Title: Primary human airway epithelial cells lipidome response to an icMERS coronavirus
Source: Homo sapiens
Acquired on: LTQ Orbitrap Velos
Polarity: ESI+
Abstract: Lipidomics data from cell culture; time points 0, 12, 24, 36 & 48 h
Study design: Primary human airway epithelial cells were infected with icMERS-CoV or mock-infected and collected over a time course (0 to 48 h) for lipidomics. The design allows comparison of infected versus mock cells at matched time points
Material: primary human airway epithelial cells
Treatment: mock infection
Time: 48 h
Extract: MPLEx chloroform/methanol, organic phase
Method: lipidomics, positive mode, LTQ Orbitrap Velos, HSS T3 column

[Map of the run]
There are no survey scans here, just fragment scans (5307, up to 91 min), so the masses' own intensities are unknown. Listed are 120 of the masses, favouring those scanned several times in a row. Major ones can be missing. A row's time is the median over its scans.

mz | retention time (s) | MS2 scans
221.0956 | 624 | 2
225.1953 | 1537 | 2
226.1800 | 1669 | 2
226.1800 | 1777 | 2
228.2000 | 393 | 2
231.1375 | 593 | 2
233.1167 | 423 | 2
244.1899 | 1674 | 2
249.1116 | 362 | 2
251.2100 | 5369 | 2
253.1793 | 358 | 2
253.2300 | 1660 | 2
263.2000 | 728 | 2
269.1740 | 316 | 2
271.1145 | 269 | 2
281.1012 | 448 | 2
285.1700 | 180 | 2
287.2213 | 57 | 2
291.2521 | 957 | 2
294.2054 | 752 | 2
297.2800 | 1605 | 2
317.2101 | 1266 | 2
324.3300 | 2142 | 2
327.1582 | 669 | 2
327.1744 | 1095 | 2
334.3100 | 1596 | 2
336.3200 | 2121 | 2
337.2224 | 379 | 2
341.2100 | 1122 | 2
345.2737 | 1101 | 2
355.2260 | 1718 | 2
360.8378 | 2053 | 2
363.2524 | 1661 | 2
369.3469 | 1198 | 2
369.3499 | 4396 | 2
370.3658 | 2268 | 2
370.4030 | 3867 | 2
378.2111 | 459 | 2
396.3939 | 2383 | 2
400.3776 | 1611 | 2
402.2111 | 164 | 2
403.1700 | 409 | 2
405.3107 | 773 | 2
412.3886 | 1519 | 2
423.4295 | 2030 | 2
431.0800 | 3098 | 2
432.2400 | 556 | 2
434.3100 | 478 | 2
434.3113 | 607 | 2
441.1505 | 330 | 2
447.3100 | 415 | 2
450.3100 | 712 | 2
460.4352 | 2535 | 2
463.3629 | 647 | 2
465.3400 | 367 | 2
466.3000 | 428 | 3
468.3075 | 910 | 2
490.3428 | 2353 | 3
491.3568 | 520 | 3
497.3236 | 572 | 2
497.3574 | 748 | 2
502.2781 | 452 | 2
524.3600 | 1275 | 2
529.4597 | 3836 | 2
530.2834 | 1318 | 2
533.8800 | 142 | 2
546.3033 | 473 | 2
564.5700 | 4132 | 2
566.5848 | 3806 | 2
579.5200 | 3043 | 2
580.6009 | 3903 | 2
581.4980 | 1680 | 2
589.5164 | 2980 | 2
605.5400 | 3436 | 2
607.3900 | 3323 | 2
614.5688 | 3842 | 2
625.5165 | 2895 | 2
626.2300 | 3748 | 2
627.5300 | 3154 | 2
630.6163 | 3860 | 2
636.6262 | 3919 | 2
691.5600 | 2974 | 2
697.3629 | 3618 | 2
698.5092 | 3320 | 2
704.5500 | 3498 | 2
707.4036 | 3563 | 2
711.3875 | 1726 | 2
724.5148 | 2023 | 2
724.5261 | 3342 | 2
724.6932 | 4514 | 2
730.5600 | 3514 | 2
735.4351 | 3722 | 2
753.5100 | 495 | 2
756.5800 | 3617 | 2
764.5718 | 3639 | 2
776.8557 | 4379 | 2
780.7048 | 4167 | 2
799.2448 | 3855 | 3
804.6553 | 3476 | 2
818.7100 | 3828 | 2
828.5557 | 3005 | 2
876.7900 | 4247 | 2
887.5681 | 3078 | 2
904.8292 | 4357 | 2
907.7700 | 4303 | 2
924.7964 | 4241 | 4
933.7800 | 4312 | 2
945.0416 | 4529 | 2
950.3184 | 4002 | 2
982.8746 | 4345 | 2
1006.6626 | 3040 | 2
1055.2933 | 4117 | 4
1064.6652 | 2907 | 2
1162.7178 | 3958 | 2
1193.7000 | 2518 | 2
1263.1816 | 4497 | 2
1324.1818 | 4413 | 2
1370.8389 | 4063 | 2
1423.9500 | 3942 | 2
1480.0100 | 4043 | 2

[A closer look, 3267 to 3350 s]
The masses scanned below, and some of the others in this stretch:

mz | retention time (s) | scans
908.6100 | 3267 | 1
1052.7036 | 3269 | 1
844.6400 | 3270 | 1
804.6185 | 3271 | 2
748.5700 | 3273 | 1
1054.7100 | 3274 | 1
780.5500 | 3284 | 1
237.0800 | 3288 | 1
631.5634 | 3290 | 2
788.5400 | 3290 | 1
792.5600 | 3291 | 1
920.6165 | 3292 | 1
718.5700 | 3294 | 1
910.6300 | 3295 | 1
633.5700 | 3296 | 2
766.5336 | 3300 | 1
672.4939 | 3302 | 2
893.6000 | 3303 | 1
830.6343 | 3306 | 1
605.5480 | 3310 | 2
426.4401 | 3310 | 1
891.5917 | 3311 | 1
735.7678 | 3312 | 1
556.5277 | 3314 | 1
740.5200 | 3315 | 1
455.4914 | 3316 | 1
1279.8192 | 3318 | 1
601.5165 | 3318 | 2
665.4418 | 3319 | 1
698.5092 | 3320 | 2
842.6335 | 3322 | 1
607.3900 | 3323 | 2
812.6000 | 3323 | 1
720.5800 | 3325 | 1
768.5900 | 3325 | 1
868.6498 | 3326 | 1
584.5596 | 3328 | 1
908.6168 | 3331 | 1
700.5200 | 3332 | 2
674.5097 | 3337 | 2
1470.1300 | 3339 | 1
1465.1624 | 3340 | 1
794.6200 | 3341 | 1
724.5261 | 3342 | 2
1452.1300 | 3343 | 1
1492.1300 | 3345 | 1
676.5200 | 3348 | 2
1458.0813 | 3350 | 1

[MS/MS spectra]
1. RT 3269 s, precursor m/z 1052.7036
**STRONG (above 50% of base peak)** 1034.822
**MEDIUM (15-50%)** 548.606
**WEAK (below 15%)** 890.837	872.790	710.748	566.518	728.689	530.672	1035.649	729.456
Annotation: Best ion formula, uncertain: C54H102NO18+. A better scan would help confirm this. Much of the strong signal is not assigned to this ion.

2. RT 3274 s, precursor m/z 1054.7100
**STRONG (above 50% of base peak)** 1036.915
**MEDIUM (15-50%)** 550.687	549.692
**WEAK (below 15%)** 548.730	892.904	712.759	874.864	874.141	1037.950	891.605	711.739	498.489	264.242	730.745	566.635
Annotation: Best ion formula, uncertain: C54H102NO18+. The selected precursor is its M+2 isotope peak.

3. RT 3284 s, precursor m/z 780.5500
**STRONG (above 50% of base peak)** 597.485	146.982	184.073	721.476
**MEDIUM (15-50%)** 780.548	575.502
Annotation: C42H80NNaO8P+; most likely C42H80NO8P as [M+Na]+. No structure assigned. Confidence 0.96. Likely class: Glycerophospholipids.
Peak assignments:
  m/z 146.982 C2H5NaO4P+
  m/z 721.476 C39H71NaO8P+ (C3H9N lost)
  m/z 780.548 C42H80NNaO8P+ (precursor)

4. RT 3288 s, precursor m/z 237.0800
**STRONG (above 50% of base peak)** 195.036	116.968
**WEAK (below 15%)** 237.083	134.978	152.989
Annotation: Likely inorganic or metal-containing ion. Confidence 0.93.

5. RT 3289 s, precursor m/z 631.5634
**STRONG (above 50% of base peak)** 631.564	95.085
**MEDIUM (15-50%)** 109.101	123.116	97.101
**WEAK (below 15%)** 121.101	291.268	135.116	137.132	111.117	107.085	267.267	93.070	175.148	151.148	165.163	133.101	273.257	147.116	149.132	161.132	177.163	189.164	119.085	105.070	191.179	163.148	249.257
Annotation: Best ion formula, uncertain: C41H75O4+.
Peak assignments:
  m/z 93.070 C7H9+
  m/z 95.085 C7H11+
  m/z 97.101 C7H13+
  m/z 105.070 C8H9+
  m/z 107.085 C8H11+
  m/z 109.101 C8H13+
  m/z 111.117 C8H15+
  m/z 119.085 C9H11+
  m/z 121.101 C9H13+
  m/z 123.116 C9H15+
  m/z 133.101 C10H13+
  m/z 135.116 C10H15+
  m/z 137.132 C10H17+
  m/z 147.116 C11H15+
  m/z 149.132 C11H17+
  m/z 151.148 C11H19+
  m/z 161.132 C12H17+
  m/z 163.148 C12H19+
  m/z 165.163 C12H21+
  m/z 175.148 C13H19+
  m/z 177.163 C13H21+
  m/z 189.164 C14H21+
  m/z 191.179 C14H23+
  m/z 249.257 C18H33+
  m/z 267.267 C18H35O+
  m/z 273.257 C20H33+
  m/z 291.268 C20H35O+
  m/z 631.564 C41H75O4+ (precursor)

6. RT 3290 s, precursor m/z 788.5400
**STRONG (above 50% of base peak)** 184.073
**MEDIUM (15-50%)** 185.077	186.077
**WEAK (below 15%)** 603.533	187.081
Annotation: [M+H]+ of PS 36:2, C42H78NO10P. Confidence 0.90.
Peak assignments:
  m/z 184.073 C5H15NO4P+
  m/z 603.533 C39H71O4+

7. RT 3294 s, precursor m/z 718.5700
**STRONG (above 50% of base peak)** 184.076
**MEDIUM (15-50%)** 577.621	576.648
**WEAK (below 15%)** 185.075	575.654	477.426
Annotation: Probably PC O-32:1, C40H80NO7P, as [M+H]+. Confidence 0.80.
Peak assignments:
  m/z 184.076 C12H10NO+

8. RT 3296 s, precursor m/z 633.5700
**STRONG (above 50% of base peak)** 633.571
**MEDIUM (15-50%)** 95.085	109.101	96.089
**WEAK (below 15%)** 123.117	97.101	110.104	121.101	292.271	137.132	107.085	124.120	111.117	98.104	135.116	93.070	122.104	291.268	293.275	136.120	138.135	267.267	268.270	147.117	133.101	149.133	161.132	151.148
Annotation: Fragments with one fitting formula: 161.132 C12H17+, 151.148 C11H19+, 149.133 C11H17+, 147.117 C11H15+, 137.132 C10H17+, 135.116 C10H15+, 133.101 C10H13+, 123.117 C9H15+, 121.101 C9H13+, 111.117 C8H15+, 109.101 C8H13+, 107.085 C8H11+, 97.101 C7H13+, 95.085 C7H11+, 93.070 C7H9+. Formula: undetermined. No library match.

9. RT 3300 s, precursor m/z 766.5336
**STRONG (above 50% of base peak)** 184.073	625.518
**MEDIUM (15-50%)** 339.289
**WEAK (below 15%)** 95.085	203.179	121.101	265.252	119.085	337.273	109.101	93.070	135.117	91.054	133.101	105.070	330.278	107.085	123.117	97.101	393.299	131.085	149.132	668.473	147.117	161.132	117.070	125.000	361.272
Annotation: The ion is C43H77NO8P+. Confidence 1.00.
Peak assignments:
  m/z 91.054 C7H7+
  m/z 93.070 C7H9+
  m/z 95.085 C7H11+
  m/z 105.070 C8H9+
  m/z 107.085 C8H11+
  m/z 109.101 C8H13+
  m/z 119.085 C9H11+
  m/z 121.101 C9H13+
  m/z 133.101 C10H13+
  m/z 135.117 C10H15+
  m/z 184.073 C5H15NO4P+
  m/z 203.179 C15H23+
  m/z 265.252 C18H33O+
  m/z 330.278 C22H36NO+
  m/z 337.273 C21H37O3+
  m/z 339.289 C21H39O3+
  m/z 625.518 C41H69O4+

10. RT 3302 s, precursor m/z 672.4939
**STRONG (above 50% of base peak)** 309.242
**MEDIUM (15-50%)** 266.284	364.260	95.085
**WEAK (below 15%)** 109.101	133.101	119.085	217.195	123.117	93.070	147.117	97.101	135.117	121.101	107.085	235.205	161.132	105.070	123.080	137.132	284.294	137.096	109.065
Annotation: C37H71NO7P+; most likely C37H70NO7P as [M+H]+. No structure assigned. Confidence 0.99.
Peak assignments:
  m/z 93.070 C7H9+
  m/z 95.085 C7H11+
  m/z 109.101 C8H13+
  m/z 119.085 C9H11+
  m/z 123.117 C9H15+
  m/z 133.101 C10H13+
  m/z 147.117 C11H15+
  m/z 217.195 C16H25+
  m/z 266.284 C18H36N+
  m/z 309.242 C19H33O3+
  m/z 364.260 C18H39NO4P+

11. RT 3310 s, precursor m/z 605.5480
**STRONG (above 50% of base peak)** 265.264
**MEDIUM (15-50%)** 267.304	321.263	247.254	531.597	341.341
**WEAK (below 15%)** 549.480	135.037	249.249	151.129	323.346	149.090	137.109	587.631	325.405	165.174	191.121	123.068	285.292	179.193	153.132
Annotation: The ion is C39H73O4+. A better scan would help confirm this.

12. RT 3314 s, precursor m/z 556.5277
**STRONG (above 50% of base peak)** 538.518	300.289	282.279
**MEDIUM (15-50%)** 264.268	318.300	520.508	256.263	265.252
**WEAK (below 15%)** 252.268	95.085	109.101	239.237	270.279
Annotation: Tentatively the lipid Cer 34:0;O3 (C34H69NO4, [M+H]+). Confidence 0.69.
Peak assignments:
  m/z 95.085 C7H11+
  m/z 252.268 C17H34N+
  m/z 256.263 C16H34NO+
  m/z 264.268 C18H34N+
  m/z 265.252 C18H33O+
  m/z 282.279 C18H36NO+
  m/z 300.289 C18H38NO2+
  m/z 318.300 C18H40NO3+
  m/z 520.508 C34H66NO2+ (2 H2O lost)
  m/z 538.518 C34H68NO3+ (H2O lost)

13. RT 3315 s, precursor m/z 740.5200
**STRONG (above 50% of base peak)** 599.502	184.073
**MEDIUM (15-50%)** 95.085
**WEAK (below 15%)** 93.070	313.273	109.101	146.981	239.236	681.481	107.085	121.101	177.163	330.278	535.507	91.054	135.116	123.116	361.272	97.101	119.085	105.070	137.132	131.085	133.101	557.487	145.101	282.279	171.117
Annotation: The ion is C41H75NO8P+. Confidence 1.00.
Peak assignments:
  m/z 91.054 C7H7+
  m/z 93.070 C7H9+
  m/z 95.085 C7H11+
  m/z 97.101 C7H13+
  m/z 105.070 C8H9+
  m/z 107.085 C8H11+
  m/z 109.101 C8H13+
  m/z 119.085 C9H11+
  m/z 121.101 C9H13+
  m/z 123.116 C9H15+
  m/z 135.116 C10H15+
  m/z 177.163 C13H21+
  m/z 184.073 C5H15NO4P+
  m/z 239.236 C16H31O+
  m/z 313.273 C19H37O3+
  m/z 330.278 C22H36NO+
  m/z 361.272 C23H37O3+
  m/z 535.507 C35H67O3+
  m/z 599.502 C39H67O4+
  m/z 681.481 C39H70O7P+ (C2H5NO lost)

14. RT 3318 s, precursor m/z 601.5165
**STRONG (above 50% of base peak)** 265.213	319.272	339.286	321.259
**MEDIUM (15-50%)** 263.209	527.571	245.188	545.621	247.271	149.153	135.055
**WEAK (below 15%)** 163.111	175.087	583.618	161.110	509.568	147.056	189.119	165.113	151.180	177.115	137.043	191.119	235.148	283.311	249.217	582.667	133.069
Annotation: Best ion formula, uncertain: C39H69O4+. Much of the strong signal is not assigned to this ion.

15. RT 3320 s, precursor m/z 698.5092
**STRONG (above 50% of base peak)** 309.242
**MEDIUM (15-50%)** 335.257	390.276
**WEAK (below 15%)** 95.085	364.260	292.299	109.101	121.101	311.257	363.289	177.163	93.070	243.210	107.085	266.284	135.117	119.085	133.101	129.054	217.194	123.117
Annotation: The ion is C39H73NO7P+. Confidence 1.00. Likely class: Glycerophospholipids.
Peak assignments:
  m/z 93.070 C7H9+
  m/z 95.085 C7H11+
  m/z 107.085 C8H11+
  m/z 109.101 C8H13+
  m/z 121.101 C9H13+
  m/z 177.163 C13H21+
  m/z 243.210 C18H27+
  m/z 266.284 C18H36N+
  m/z 292.299 C20H38N+
  m/z 309.242 C19H33O3+
  m/z 311.257 C19H35O3+
  m/z 335.257 C21H35O3+
  m/z 363.289 C23H39O3+
  m/z 364.260 C18H39NO4P+
  m/z 390.276 C20H41NO4P+

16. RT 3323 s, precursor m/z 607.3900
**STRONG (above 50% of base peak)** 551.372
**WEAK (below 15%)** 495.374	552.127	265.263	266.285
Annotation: Best ion formula, uncertain: C38H56O4P+. A better scan would help confirm this. Much of the strong signal is not assigned to this ion.

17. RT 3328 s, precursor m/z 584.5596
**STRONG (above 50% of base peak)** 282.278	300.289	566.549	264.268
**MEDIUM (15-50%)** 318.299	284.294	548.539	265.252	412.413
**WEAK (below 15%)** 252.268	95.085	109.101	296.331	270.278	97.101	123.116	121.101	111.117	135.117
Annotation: C36H74NO4+; most likely C36H73NO4 as [M+H]+. No structure assigned. Confidence 0.99.
Peak assignments:
  m/z 95.085 C7H11+
  m/z 97.101 C7H13+
  m/z 109.101 C8H13+
  m/z 252.268 C17H34N+
  m/z 264.268 C18H34N+
  m/z 265.252 C18H33O+
  m/z 270.278 C17H36NO+
  m/z 282.278 C18H36NO+
  m/z 284.294 C18H38NO+
  m/z 296.331 C20H42N+
  m/z 300.289 C18H38NO2+
  m/z 318.299 C18H40NO3+
  m/z 412.413 C26H54NO2+
  m/z 548.539 C36H70NO2+ (2 H2O lost)
  m/z 566.549 C36H72NO3+ (H2O lost)

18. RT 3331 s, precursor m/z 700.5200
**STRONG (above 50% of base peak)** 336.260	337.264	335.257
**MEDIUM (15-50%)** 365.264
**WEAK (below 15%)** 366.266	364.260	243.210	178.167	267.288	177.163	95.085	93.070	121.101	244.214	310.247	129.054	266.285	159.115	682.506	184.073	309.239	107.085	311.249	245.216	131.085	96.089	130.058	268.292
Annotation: Fragments with one fitting formula: 129.054 C6H9O3+, 121.101 C9H13+, 95.085 C7H11+, 93.070 C7H9+. Candidate ion formulas, none certain: C41H70N3O6+ 0.09. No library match.

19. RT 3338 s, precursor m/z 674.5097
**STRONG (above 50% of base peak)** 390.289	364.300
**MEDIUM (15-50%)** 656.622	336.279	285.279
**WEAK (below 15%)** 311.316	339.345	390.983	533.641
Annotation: Best ion formula, uncertain: C37H73NO7P+. Confidence 0.57.
Peak assignments:
  m/z 285.279 C18H37O2+
  m/z 364.300 C26H38N+

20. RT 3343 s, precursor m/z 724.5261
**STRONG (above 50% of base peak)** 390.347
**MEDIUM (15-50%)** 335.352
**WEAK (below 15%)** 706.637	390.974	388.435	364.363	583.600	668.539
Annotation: The ion is C41H75NO7P+. A better scan would help confirm this. Confidence 0.97.
Peak assignments:
  m/z 390.347 C26H46O2+•

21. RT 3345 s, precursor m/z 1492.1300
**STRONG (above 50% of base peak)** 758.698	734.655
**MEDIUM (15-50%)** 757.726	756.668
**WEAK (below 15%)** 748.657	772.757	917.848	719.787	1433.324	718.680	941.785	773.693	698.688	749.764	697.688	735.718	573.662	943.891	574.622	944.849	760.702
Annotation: Best ion formula, uncertain: C82H161N2O16P2+. Another ion of the same compound would help confirm this. Much of the strong signal is not assigned to this ion.

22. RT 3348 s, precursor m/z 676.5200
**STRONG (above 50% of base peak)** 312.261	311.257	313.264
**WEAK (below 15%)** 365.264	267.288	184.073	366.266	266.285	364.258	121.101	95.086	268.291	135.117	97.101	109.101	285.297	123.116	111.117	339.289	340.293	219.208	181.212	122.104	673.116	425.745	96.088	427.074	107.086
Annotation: Fragments with one fitting formula: 135.117 C10H15+, 121.101 C9H13+, 95.086 C7H11+. Formula: undetermined. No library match.

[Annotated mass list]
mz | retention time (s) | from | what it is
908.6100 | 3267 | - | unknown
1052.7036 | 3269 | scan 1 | tentatively C54H102NO18+ (the spectrum may be mixed)
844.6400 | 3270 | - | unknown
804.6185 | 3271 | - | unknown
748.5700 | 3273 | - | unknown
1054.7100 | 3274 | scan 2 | perhaps an isotope peak of C54H102NO18+
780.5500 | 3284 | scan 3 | probably C42H80NO8P [M+Na]+
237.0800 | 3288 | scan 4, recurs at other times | probably an inorganic or metal-containing ion (perhaps background, or a peak's tail)
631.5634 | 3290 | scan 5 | tentatively C41H75O4+
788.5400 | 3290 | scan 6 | PS 36:2, C42H78NO10P [M+H]+
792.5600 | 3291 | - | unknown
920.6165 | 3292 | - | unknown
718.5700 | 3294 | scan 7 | likely PC O-32:1, C40H80NO7P [M+H]+
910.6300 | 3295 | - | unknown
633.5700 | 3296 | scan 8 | unknown
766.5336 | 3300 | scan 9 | C43H77NO8P+
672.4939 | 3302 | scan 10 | probably C37H70NO7P [M+H]+
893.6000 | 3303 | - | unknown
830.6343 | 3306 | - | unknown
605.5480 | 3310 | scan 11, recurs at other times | probably C39H73O4+ (perhaps background, or a peak's tail)
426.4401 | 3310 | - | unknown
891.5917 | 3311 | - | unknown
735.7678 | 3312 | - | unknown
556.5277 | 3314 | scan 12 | tentatively Cer 34:0;O3, C34H69NO4 [M+H]+
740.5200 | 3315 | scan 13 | C41H75NO8P+
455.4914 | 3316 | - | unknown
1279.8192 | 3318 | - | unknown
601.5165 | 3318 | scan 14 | tentatively C39H69O4+ (the spectrum may be mixed)
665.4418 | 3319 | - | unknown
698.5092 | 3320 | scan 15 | C39H73NO7P+
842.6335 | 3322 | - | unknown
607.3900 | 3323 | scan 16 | tentatively C38H56O4P+ (the spectrum may be mixed)
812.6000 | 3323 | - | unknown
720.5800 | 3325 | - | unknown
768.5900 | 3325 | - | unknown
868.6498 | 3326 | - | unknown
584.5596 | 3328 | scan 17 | probably C36H73NO4 [M+H]+
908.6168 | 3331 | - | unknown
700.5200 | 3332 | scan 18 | unknown
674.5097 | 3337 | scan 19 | tentatively C37H73NO7P+
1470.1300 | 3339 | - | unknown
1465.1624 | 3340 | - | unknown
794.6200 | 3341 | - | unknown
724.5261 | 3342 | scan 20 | probably C41H75NO7P+
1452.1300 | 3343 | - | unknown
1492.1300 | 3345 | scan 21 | tentatively C82H161N2O16P2+ (the spectrum may be mixed)
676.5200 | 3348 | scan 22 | unknown
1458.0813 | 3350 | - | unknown